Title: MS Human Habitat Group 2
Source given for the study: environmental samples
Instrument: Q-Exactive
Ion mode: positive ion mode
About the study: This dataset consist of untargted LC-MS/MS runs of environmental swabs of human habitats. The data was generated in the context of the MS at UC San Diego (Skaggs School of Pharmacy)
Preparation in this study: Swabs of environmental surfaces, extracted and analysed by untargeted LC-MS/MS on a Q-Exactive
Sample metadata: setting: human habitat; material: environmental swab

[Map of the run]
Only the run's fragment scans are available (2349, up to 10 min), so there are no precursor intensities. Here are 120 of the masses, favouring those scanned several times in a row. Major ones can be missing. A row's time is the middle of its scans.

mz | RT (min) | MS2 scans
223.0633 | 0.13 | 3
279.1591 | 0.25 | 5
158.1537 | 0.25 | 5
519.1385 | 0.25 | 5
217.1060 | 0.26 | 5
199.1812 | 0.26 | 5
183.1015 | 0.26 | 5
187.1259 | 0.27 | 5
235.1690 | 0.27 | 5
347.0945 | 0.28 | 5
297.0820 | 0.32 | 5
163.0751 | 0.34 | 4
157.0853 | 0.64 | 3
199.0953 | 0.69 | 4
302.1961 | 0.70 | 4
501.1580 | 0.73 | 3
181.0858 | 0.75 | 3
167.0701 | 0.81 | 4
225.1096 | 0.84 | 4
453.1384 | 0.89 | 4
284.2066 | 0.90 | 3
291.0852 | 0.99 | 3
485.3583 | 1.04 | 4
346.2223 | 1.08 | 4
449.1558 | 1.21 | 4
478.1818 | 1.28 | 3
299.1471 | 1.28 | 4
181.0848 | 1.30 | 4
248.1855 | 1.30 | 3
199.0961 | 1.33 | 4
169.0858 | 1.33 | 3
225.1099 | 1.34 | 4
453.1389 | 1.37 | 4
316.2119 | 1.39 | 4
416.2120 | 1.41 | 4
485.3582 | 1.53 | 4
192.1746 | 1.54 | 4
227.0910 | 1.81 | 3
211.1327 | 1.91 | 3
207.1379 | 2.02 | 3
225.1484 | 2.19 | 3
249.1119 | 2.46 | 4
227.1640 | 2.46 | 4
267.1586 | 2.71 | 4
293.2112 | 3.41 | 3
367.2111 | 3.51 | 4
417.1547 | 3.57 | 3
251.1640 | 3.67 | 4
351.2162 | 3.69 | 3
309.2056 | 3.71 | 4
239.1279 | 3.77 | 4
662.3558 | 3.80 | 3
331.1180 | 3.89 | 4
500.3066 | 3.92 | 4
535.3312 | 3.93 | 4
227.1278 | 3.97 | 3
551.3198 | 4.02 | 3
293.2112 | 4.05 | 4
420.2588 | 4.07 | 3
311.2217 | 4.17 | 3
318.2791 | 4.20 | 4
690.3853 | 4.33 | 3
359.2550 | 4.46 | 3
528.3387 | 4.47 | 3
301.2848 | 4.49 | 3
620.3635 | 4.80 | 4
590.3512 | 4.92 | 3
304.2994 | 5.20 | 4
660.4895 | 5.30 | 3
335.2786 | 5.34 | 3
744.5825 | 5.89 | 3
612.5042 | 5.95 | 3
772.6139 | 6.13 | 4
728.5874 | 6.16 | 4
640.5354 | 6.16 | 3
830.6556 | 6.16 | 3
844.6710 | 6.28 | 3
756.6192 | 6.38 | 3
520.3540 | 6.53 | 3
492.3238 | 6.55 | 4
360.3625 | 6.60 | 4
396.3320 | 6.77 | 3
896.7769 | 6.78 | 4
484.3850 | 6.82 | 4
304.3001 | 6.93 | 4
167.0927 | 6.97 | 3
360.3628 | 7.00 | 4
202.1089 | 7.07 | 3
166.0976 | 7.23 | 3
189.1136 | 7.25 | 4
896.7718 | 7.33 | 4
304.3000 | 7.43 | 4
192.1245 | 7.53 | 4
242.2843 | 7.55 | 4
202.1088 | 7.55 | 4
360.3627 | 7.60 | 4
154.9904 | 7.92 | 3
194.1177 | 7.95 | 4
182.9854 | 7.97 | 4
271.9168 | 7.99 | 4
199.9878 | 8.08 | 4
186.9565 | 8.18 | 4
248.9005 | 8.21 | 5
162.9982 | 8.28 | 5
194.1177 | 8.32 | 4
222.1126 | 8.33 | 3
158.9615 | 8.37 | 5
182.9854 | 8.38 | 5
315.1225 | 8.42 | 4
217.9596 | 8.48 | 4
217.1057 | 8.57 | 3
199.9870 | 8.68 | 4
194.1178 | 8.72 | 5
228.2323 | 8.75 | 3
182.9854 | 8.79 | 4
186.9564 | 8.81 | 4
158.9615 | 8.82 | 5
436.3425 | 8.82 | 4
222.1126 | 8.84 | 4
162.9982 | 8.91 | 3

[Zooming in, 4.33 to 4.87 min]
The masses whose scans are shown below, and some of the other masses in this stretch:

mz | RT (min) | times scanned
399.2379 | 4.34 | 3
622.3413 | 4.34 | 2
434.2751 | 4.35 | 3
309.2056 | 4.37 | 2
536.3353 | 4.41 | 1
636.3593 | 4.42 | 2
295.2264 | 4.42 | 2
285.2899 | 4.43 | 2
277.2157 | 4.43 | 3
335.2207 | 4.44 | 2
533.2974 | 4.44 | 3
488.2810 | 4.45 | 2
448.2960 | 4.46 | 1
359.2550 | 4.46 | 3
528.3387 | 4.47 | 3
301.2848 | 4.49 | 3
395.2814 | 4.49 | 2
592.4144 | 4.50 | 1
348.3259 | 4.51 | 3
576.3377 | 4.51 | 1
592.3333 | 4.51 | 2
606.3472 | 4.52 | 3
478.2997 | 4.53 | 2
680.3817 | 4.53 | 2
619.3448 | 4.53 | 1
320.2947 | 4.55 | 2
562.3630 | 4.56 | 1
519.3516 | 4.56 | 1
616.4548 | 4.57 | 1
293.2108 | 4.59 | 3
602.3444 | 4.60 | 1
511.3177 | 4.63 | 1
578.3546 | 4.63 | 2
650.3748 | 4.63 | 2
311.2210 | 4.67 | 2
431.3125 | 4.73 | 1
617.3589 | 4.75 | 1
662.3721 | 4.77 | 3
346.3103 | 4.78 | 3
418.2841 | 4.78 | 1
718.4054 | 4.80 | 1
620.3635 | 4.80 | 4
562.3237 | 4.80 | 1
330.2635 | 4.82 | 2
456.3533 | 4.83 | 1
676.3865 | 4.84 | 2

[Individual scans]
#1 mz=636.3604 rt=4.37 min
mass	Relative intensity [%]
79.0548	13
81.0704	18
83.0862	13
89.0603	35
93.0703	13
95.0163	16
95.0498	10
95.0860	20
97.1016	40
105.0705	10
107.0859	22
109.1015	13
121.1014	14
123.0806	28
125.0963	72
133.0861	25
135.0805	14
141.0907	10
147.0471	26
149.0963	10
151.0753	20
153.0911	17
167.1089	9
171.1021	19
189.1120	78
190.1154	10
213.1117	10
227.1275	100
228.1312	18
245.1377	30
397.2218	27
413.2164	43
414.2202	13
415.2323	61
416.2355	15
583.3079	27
Ion C30H54NO13+, likely [M+NH4]+ of C30H50O13; structure open.
Peak assignments: 79.0548 C6H7+; 81.0704 C6H9+; 83.0862 C6H11+; 89.0603 C4H9O2+; 93.0703 C7H9+; 95.0498 C6H7O+; 95.0860 C7H11+; 97.1016 C7H13+; 105.0705 C8H9+; 107.0859 C8H11+; 109.1015 C8H13+; 121.1014 C9H13+; 123.0806 C8H11O+; 125.0963 C8H13O+; 135.0805 C9H11O+; 141.0907 C8H13O2+; 149.0963 C10H13O+; 151.0753 C9H11O2+; 153.0911 C9H13O2+; 171.1021 C9H15O3+; 189.1120 C9H17O4+; 213.1117 C11H17O4+; 227.1275 C12H19O4+; 245.1377 C12H21O5+; 397.2218 C21H33O7+; 413.2164 C21H33O8+; 415.2323 C21H35O8+

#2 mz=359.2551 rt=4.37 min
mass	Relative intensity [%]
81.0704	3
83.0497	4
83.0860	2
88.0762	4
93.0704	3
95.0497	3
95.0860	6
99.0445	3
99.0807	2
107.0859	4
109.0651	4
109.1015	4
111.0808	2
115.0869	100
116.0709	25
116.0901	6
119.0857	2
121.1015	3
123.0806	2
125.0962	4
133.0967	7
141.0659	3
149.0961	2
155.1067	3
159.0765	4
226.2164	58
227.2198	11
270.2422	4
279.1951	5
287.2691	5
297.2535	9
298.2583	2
By mass alone: 116.0709 C5H10NO2+, 115.0869 C5H11N2O+, 95.0860 C7H11+. Formula candidates: C18H35N2O5+, score 0.12.

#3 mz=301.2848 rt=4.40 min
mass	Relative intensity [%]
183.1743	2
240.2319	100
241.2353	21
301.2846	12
[M+H]+ of C17H36N2O2; probably lauramidopropyl dimethylamine oxide, CCCCCCCCCCCC(=O)NCCC[N+](C)(C)[O-] or a near isomer. Likely class: Fatty Acyls.
Peak assignments: 240.2319 C15H30NO+ loss of C2H7NO; 301.2846 precursor

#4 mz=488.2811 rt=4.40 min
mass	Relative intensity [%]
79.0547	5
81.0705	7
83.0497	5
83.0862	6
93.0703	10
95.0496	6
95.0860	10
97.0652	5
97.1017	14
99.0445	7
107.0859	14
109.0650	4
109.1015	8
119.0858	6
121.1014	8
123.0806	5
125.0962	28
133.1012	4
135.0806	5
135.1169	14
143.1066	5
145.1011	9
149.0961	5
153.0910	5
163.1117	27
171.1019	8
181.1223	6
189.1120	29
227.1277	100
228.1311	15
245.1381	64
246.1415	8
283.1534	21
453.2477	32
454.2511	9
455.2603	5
By mass alone: 171.1019 C9H15O3+, 145.1011 C11H13+, 135.1169 C10H15+, 125.0962 C8H13O+, 121.1014 C9H13+, 119.0858 C9H11+, 109.1015 C8H13+, 107.0859 C8H11+, 99.0445 C5H7O2+, 97.1017 C7H13+, 95.0860 C7H11+, 95.0496 C6H7O+, 93.0703 C7H9+, 83.0862 C6H11+, 81.0705 C6H9+.

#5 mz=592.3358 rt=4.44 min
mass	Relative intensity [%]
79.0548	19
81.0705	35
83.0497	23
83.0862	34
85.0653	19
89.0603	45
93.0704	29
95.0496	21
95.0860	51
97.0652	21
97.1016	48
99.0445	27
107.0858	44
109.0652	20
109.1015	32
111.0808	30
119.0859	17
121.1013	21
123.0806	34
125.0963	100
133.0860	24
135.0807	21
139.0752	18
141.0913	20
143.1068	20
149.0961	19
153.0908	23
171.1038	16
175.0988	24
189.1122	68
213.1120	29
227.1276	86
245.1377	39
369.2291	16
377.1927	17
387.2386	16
Ion formula C28H50NO12+; adduct and structure open. Likely class: Glycerolipids. A better scan would help confirm this.
Peak assignments: 79.0548 C6H7+; 81.0705 C6H9+; 83.0497 C5H7O+; 83.0862 C6H11+; 85.0653 C5H9O+; 89.0603 C4H9O2+; 93.0704 C7H9+; 95.0496 C6H7O+; 95.0860 C7H11+; 97.0652 C6H9O+; 97.1016 C7H13+; 99.0445 C5H7O2+; 107.0858 C8H11+; 109.0652 C7H9O+; 109.1015 C8H13+; 111.0808 C7H11O+; 119.0859 C9H11+; 121.1013 C9H13+; 123.0806 C8H11O+; 125.0963 C8H13O+; 135.0807 C9H11O+; 139.0752 C8H11O2+; 141.0913 C8H13O2+; 143.1068 C8H15O2+; 149.0961 C10H13O+; 153.0908 C9H13O2+; 171.1038 C12H13N+•; 175.0988 C11H13NO+•; 189.1122 C9H17O4+; 213.1120 C11H17O4+; 227.1276 C12H19O4+; 245.1377 C12H21O5+; 369.2291 C20H33O6+; 387.2386 C20H35O7+

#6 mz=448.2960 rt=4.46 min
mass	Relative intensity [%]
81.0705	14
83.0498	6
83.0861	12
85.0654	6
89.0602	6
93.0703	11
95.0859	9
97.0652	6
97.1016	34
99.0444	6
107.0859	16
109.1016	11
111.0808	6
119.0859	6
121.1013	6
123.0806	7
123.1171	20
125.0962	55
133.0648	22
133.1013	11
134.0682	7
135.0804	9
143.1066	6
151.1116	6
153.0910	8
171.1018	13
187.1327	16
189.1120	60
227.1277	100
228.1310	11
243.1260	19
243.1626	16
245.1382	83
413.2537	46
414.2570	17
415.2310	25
By mass alone: 171.1018 C9H15O3+, 125.0962 C8H13O+, 123.1171 C9H15+, 123.0806 C8H11O+, 121.1013 C9H13+, 119.0859 C9H11+, 111.0808 C7H11O+, 109.1016 C8H13+, 107.0859 C8H11+, 99.0444 C5H7O2+, 97.1016 C7H13+, 97.0652 C6H9O+, 95.0859 C7H11+, 93.0703 C7H9+, 89.0602 C4H9O2+, 85.0654 C5H9O+, 83.0861 C6H11+, 83.0498 C5H7O+, 81.0705 C6H9+.

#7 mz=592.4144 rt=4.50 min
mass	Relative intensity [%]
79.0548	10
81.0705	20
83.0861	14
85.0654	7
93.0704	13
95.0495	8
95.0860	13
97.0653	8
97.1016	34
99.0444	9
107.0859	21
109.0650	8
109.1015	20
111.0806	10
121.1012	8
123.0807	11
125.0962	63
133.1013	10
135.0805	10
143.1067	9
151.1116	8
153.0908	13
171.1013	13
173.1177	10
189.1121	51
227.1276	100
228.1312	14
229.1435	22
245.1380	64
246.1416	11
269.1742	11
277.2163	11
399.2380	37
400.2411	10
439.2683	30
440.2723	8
By mass alone: 173.1177 C9H17O3+, 135.0805 C9H11O+, 125.0962 C8H13O+, 123.0807 C8H11O+, 121.1012 C9H13+, 111.0806 C7H11O+, 109.1015 C8H13+, 109.0650 C7H9O+, 107.0859 C8H11+, 99.0444 C5H7O2+, 97.1016 C7H13+, 97.0653 C6H9O+, 95.0860 C7H11+, 95.0495 C6H7O+, 93.0704 C7H9+, 85.0654 C5H9O+, 83.0861 C6H11+, 81.0705 C6H9+, 79.0548 C6H7+.

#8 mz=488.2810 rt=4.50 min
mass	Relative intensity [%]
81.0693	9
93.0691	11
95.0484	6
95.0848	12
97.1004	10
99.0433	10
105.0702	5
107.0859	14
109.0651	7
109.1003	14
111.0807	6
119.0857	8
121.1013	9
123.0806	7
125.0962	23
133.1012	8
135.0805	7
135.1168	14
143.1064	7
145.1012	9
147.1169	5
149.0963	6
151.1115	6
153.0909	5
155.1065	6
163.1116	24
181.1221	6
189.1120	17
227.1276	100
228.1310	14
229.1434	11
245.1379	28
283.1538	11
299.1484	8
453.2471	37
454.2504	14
By mass alone: 149.0963 C10H13O+, 147.1169 C11H15+, 145.1012 C11H13+, 135.1168 C10H15+, 125.0962 C8H13O+, 123.0806 C8H11O+, 121.1013 C9H13+, 119.0857 C9H11+, 111.0807 C7H11O+, 109.0651 C7H9O+, 107.0859 C8H11+, 105.0702 C8H9+, 81.0693 C6H9+.

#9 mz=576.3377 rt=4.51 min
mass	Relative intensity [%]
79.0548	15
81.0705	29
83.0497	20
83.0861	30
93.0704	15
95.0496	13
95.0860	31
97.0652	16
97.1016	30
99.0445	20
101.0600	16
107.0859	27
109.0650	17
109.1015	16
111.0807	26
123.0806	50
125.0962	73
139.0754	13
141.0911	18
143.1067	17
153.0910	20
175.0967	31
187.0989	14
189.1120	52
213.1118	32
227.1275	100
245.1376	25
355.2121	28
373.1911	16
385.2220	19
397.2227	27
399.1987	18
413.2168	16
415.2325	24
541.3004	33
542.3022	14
Mass differences fit H2O + NH3 to 541.3004. Formula candidates: C28H50NO11+, score 0.75. If C28H50NO11+: assigned ions: 541.3004 C28H45O10+, 415.2325 C21H35O8+, 413.2168 C21H33O8+, 397.2227 C21H33O7+, 385.2220 C20H33O7+, 355.2121 C19H31O6+, 245.1376 C12H21O5+, 227.1275 C12H19O4+, 213.1118 C11H17O4+, 189.1120 C9H17O4+, 175.0967 C8H15O4+, 153.0910 C9H13O2+, 143.1067 C8H15O2+, 141.0911 C8H13O2+, 139.0754 C8H11O2+, 125.0962 C8H13O+, 123.0806 C8H11O+, 111.0807 C7H11O+, 109.1015 C8H13+, 109.0650 C7H9O+, 107.0859 C8H11+, 101.0600 C5H9O2+, 99.0445 C5H7O2+, 97.1016 C7H13+, 97.0652 C6H9O+, 95.0860 C7H11+, 95.0496 C6H7O+, 93.0704 C7H9+, 83.0861 C6H11+, 83.0497 C5H7O+, 81.0705 C6H9+, 79.0548 C6H7+.

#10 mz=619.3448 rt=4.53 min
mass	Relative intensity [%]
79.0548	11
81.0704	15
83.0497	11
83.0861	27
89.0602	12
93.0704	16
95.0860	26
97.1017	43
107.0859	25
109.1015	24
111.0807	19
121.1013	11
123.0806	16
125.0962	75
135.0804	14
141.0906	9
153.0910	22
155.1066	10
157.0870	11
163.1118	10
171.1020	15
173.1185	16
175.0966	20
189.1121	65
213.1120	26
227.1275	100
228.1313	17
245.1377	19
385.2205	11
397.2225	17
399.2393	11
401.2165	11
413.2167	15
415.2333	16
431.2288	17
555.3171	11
By mass alone: 171.1020 C9H15O3+, 125.0962 C8H13O+, 123.0806 C8H11O+, 121.1013 C9H13+, 111.0807 C7H11O+, 109.1015 C8H13+, 107.0859 C8H11+, 97.1017 C7H13+, 95.0860 C7H11+, 93.0704 C7H9+, 89.0602 C4H9O2+, 83.0861 C6H11+, 83.0497 C5H7O+, 81.0704 C6H9+, 79.0548 C6H7+. Formula candidates: C32H52NaO10+, score 0.16; C29H51N2O12+, score 0.14; C34H51O10+, score 0.11.

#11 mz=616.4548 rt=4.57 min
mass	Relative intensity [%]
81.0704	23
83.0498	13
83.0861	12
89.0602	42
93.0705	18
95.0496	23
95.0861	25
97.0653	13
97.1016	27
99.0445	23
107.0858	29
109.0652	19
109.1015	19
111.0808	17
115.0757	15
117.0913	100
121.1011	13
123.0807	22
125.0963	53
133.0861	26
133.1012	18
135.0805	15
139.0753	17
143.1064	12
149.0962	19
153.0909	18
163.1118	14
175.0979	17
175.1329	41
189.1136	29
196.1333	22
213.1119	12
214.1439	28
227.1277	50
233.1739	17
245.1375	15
By mass alone: 149.0962 C10H13O+, 125.0963 C8H13O+, 123.0807 C8H11O+, 121.1011 C9H13+, 117.0913 C6H13O2+, 115.0757 C6H11O2+, 111.0808 C7H11O+, 109.1015 C8H13+, 109.0652 C7H9O+, 107.0858 C8H11+, 99.0445 C5H7O2+, 97.1016 C7H13+, 97.0653 C6H9O+, 95.0861 C7H11+, 95.0496 C6H7O+, 93.0705 C7H9+, 89.0602 C4H9O2+, 83.0861 C6H11+, 83.0498 C5H7O+, 81.0704 C6H9+.

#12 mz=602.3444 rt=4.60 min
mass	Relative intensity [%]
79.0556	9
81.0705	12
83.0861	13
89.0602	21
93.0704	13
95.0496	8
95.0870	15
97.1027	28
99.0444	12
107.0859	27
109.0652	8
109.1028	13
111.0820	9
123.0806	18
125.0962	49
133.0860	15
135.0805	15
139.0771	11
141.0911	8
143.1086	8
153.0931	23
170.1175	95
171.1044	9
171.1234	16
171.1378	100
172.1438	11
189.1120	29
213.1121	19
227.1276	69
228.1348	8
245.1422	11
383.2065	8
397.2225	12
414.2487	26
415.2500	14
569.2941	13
By mass alone: 135.0805 C9H11O+, 125.0962 C8H13O+, 123.0806 C8H11O+, 109.0652 C7H9O+, 107.0859 C8H11+, 99.0444 C5H7O2+, 95.0496 C6H7O+, 93.0704 C7H9+, 89.0602 C4H9O2+, 83.0861 C6H11+, 81.0705 C6H9+. Formula candidates: C30H53NO9P+, score 0.48.

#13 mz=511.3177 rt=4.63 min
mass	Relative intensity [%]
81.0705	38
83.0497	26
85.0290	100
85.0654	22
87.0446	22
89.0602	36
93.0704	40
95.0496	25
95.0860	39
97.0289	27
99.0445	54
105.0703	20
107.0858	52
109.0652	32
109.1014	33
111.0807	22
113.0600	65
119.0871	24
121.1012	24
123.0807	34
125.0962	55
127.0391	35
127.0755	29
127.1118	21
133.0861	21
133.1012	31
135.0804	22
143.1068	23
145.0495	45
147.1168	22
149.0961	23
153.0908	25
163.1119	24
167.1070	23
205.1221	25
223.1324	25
Formula candidates: C28H48O6P+, score 0.51. If right, neutral C28H47O6P, [M+H]+. If C28H48O6P+: peaks explained: 223.1324 C13H19O3+, 205.1221 C13H17O2+, 167.1070 C10H15O2+, 163.1119 C11H15O+, 153.0908 C9H13O2+, 149.0961 C10H13O+, 147.1168 C11H15+, 143.1068 C8H15O2+, 135.0804 C9H11O+, 127.1118 C8H15O+, 127.0755 C7H11O2+, 127.0391 C6H7O3+, 125.0962 C8H13O+, 123.0807 C8H11O+, 121.1012 C9H13+, 113.0600 C6H9O2+, 111.0807 C7H11O+, 109.1014 C8H13+, 109.0652 C7H9O+, 107.0858 C8H11+, 105.0703 C8H9+, 99.0445 C5H7O2+, 97.0289 C5H5O2+, 95.0860 C7H11+, 95.0496 C6H7O+, 93.0704 C7H9+, 87.0446 C4H7O2+, 85.0654 C5H9O+, 85.0290 C4H5O2+, 83.0497 C5H7O+, 81.0705 C6H9+.

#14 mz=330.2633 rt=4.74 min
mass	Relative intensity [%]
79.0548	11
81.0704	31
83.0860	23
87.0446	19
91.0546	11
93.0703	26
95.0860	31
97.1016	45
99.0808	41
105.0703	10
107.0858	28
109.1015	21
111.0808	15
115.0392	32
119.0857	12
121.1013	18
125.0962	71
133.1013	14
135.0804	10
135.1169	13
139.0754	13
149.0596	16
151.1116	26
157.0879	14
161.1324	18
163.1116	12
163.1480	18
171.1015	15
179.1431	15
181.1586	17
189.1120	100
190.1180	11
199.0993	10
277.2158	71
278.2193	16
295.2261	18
Ion C18H36NO4+, likely [M+NH4]+ of C18H32O4; structure open. A better scan would help confirm this.
Peak assignments: 79.0548 C6H7+; 81.0704 C6H9+; 83.0860 C6H11+; 87.0446 C4H7O2+; 91.0546 C7H7+; 93.0703 C7H9+; 95.0860 C7H11+; 97.1016 C7H13+; 99.0808 C6H11O+; 105.0703 C8H9+; 107.0858 C8H11+; 109.1015 C8H13+; 111.0808 C7H11O+; 115.0392 C5H7O3+; 119.0857 C9H11+; 121.1013 C9H13+; 125.0962 C8H13O+; 135.0804 C9H11O+; 135.1169 C10H15+; 139.0754 C8H11O2+; 149.0596 C9H9O2+; 151.1116 C10H15O+; 161.1324 C12H17+; 163.1116 C11H15O+; 163.1480 C12H19+; 171.1015 C9H15O3+; 179.1431 C12H19O+; 181.1586 C12H21O+; 189.1120 C9H17O4+; 277.2158 C18H29O2+ loss of 2 H2O + NH3; 295.2261 C18H31O3+ loss of H2O + NH3

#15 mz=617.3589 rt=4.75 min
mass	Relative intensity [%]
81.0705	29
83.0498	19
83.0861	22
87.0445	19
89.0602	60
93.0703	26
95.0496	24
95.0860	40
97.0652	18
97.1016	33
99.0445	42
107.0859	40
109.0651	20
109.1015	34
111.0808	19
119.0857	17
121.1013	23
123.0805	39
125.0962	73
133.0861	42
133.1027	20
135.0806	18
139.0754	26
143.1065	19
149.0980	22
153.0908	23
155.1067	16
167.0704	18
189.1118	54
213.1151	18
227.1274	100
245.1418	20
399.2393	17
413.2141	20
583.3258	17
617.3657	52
By mass alone: 135.0806 C9H11O+, 125.0962 C8H13O+, 121.1013 C9H13+, 119.0857 C9H11+, 111.0808 C7H11O+, 109.1015 C8H13+, 109.0651 C7H9O+, 107.0859 C8H11+, 99.0445 C5H7O2+, 97.1016 C7H13+, 97.0652 C6H9O+, 95.0860 C7H11+, 95.0496 C6H7O+, 93.0703 C7H9+, 89.0602 C4H9O2+, 87.0445 C4H7O2+, 83.0861 C6H11+, 83.0498 C5H7O+, 81.0705 C6H9+.

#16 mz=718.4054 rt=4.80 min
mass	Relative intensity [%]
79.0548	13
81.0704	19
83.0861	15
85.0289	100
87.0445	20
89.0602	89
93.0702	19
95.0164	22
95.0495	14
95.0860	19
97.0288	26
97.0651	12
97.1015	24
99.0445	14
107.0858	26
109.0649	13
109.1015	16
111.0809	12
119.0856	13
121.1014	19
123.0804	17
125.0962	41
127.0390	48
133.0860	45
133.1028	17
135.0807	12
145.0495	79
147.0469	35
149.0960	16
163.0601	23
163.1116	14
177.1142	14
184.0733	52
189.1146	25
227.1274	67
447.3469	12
By mass alone: 135.0807 C9H11O+, 125.0962 C8H13O+, 121.1014 C9H13+, 119.0856 C9H11+, 111.0809 C7H11O+, 109.1015 C8H13+, 109.0649 C7H9O+, 107.0858 C8H11+, 99.0445 C5H7O2+, 97.1015 C7H13+, 97.0651 C6H9O+, 97.0288 C5H5O2+, 95.0860 C7H11+, 95.0495 C6H7O+, 93.0702 C7H9+, 89.0602 C4H9O2+, 87.0445 C4H7O2+, 85.0289 C4H5O2+, 83.0861 C6H11+, 81.0704 C6H9+, 79.0548 C6H7+.

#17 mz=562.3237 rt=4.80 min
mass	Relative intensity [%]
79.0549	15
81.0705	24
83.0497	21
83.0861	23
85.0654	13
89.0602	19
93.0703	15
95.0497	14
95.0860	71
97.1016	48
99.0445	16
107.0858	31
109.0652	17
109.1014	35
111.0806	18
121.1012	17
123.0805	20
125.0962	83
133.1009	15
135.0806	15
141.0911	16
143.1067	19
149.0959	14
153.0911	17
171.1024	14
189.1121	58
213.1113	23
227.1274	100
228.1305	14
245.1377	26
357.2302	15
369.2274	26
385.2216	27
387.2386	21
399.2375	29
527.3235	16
By mass alone: 171.1024 C9H15O3+, 135.0806 C9H11O+, 125.0962 C8H13O+, 123.0805 C8H11O+, 121.1012 C9H13+, 111.0806 C7H11O+, 109.1014 C8H13+, 109.0652 C7H9O+, 107.0858 C8H11+, 99.0445 C5H7O2+, 97.1016 C7H13+, 95.0860 C7H11+, 95.0497 C6H7O+, 93.0703 C7H9+, 89.0602 C4H9O2+, 85.0654 C5H9O+, 83.0861 C6H11+, 83.0497 C5H7O+, 81.0705 C6H9+, 79.0549 C6H7+. Formula candidates: C27H48NO11+, score 0.22.

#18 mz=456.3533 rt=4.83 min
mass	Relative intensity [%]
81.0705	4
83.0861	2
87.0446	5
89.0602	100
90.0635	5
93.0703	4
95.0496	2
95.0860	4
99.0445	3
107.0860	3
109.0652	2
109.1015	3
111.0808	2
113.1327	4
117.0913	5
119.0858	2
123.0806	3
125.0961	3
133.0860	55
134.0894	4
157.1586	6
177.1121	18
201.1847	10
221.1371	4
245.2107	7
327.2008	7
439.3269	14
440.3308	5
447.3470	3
[M+NH4]+ of C22H46O8; best candidate, uncertain: CCCCCCCCOCCOCCOCCOCCOCCOCCOCCO. Likely class: Organooxygen compounds.
Possible structures for C22H46O8 [M+NH4]+ (probability): CCCCCCCCOCCOCCOCCOCCOCCOCCOCCO: 0.50; CCCCC(CC)COCCOCCOCCOCCOCCOCCOCCO: 0.07; none of these: 0.43
Peak assignments: 87.0446 C4H7O2+; 89.0602 C4H9O2+; 95.0860 C7H11+; 113.1327 C8H17+; 117.0913 C6H13O2+; 157.1586 C10H21O+; 177.1121 C8H17O4+; 201.1847 C12H25O2+; 245.2107 C14H29O3+; 327.2008 C14H31O8+; 439.3269 C22H47O8+ loss of NH3

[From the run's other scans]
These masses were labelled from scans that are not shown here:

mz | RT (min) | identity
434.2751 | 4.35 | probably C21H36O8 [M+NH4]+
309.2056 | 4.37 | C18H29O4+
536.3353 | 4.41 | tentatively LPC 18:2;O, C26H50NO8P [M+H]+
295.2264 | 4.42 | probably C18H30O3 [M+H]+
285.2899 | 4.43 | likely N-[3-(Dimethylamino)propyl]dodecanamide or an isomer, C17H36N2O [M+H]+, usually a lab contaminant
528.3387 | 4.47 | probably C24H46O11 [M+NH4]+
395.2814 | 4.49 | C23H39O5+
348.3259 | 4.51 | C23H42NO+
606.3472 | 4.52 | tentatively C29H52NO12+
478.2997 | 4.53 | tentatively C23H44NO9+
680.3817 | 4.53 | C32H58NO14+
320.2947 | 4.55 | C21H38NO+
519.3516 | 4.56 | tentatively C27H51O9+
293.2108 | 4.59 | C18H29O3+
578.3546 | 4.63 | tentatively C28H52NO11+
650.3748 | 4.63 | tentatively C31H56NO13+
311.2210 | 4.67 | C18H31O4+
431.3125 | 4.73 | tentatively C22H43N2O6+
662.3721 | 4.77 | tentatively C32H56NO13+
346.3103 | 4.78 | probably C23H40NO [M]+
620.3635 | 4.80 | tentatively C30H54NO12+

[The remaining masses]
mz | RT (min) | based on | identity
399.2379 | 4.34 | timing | probably [M+H-H2O]+ of the molecule that gives 434.2751 (C21H36O8)
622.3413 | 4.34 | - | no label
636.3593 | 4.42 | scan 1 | probably C30H50O13 [M+NH4]+
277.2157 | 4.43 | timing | probably [M+H-H2O]+ of the molecule that gives 295.2264 (C18H30O3)
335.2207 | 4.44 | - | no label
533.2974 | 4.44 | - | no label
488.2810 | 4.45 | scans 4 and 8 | no label
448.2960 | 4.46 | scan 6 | no label
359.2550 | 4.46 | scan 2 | no label
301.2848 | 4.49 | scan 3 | likely lauramidopropyl dimethylamine oxide or an isomer, C17H36N2O2 [M+H]+, usually a lab contaminant
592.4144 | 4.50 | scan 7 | no label
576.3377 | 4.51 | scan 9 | no label
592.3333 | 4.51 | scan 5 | probably C28H50NO12+
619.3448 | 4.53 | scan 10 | no label
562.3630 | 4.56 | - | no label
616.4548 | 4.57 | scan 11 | no label
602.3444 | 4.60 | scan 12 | no label
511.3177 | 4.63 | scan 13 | no label
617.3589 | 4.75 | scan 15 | no label
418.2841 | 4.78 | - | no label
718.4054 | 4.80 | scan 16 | no label
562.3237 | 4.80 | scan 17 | no label
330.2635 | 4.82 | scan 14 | probably C18H32O4 [M+NH4]+
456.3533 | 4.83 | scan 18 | tentatively CCCCCCCCOCCOCCOCCOCCOCCOCCOCCO, C22H46O8 [M+NH4]+, usually a lab contaminant
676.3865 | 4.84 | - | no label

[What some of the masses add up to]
- At 4.35 min, 2 masses probably come from one molecule, C21H36O8: 434.2751 [M+NH4]+ and 399.2379 [M+H-H2O]+.
- At 4.42 min, 2 masses probably come from one molecule, C18H30O3: 295.2264 [M+H]+ and 277.2157 [M+H-H2O]+.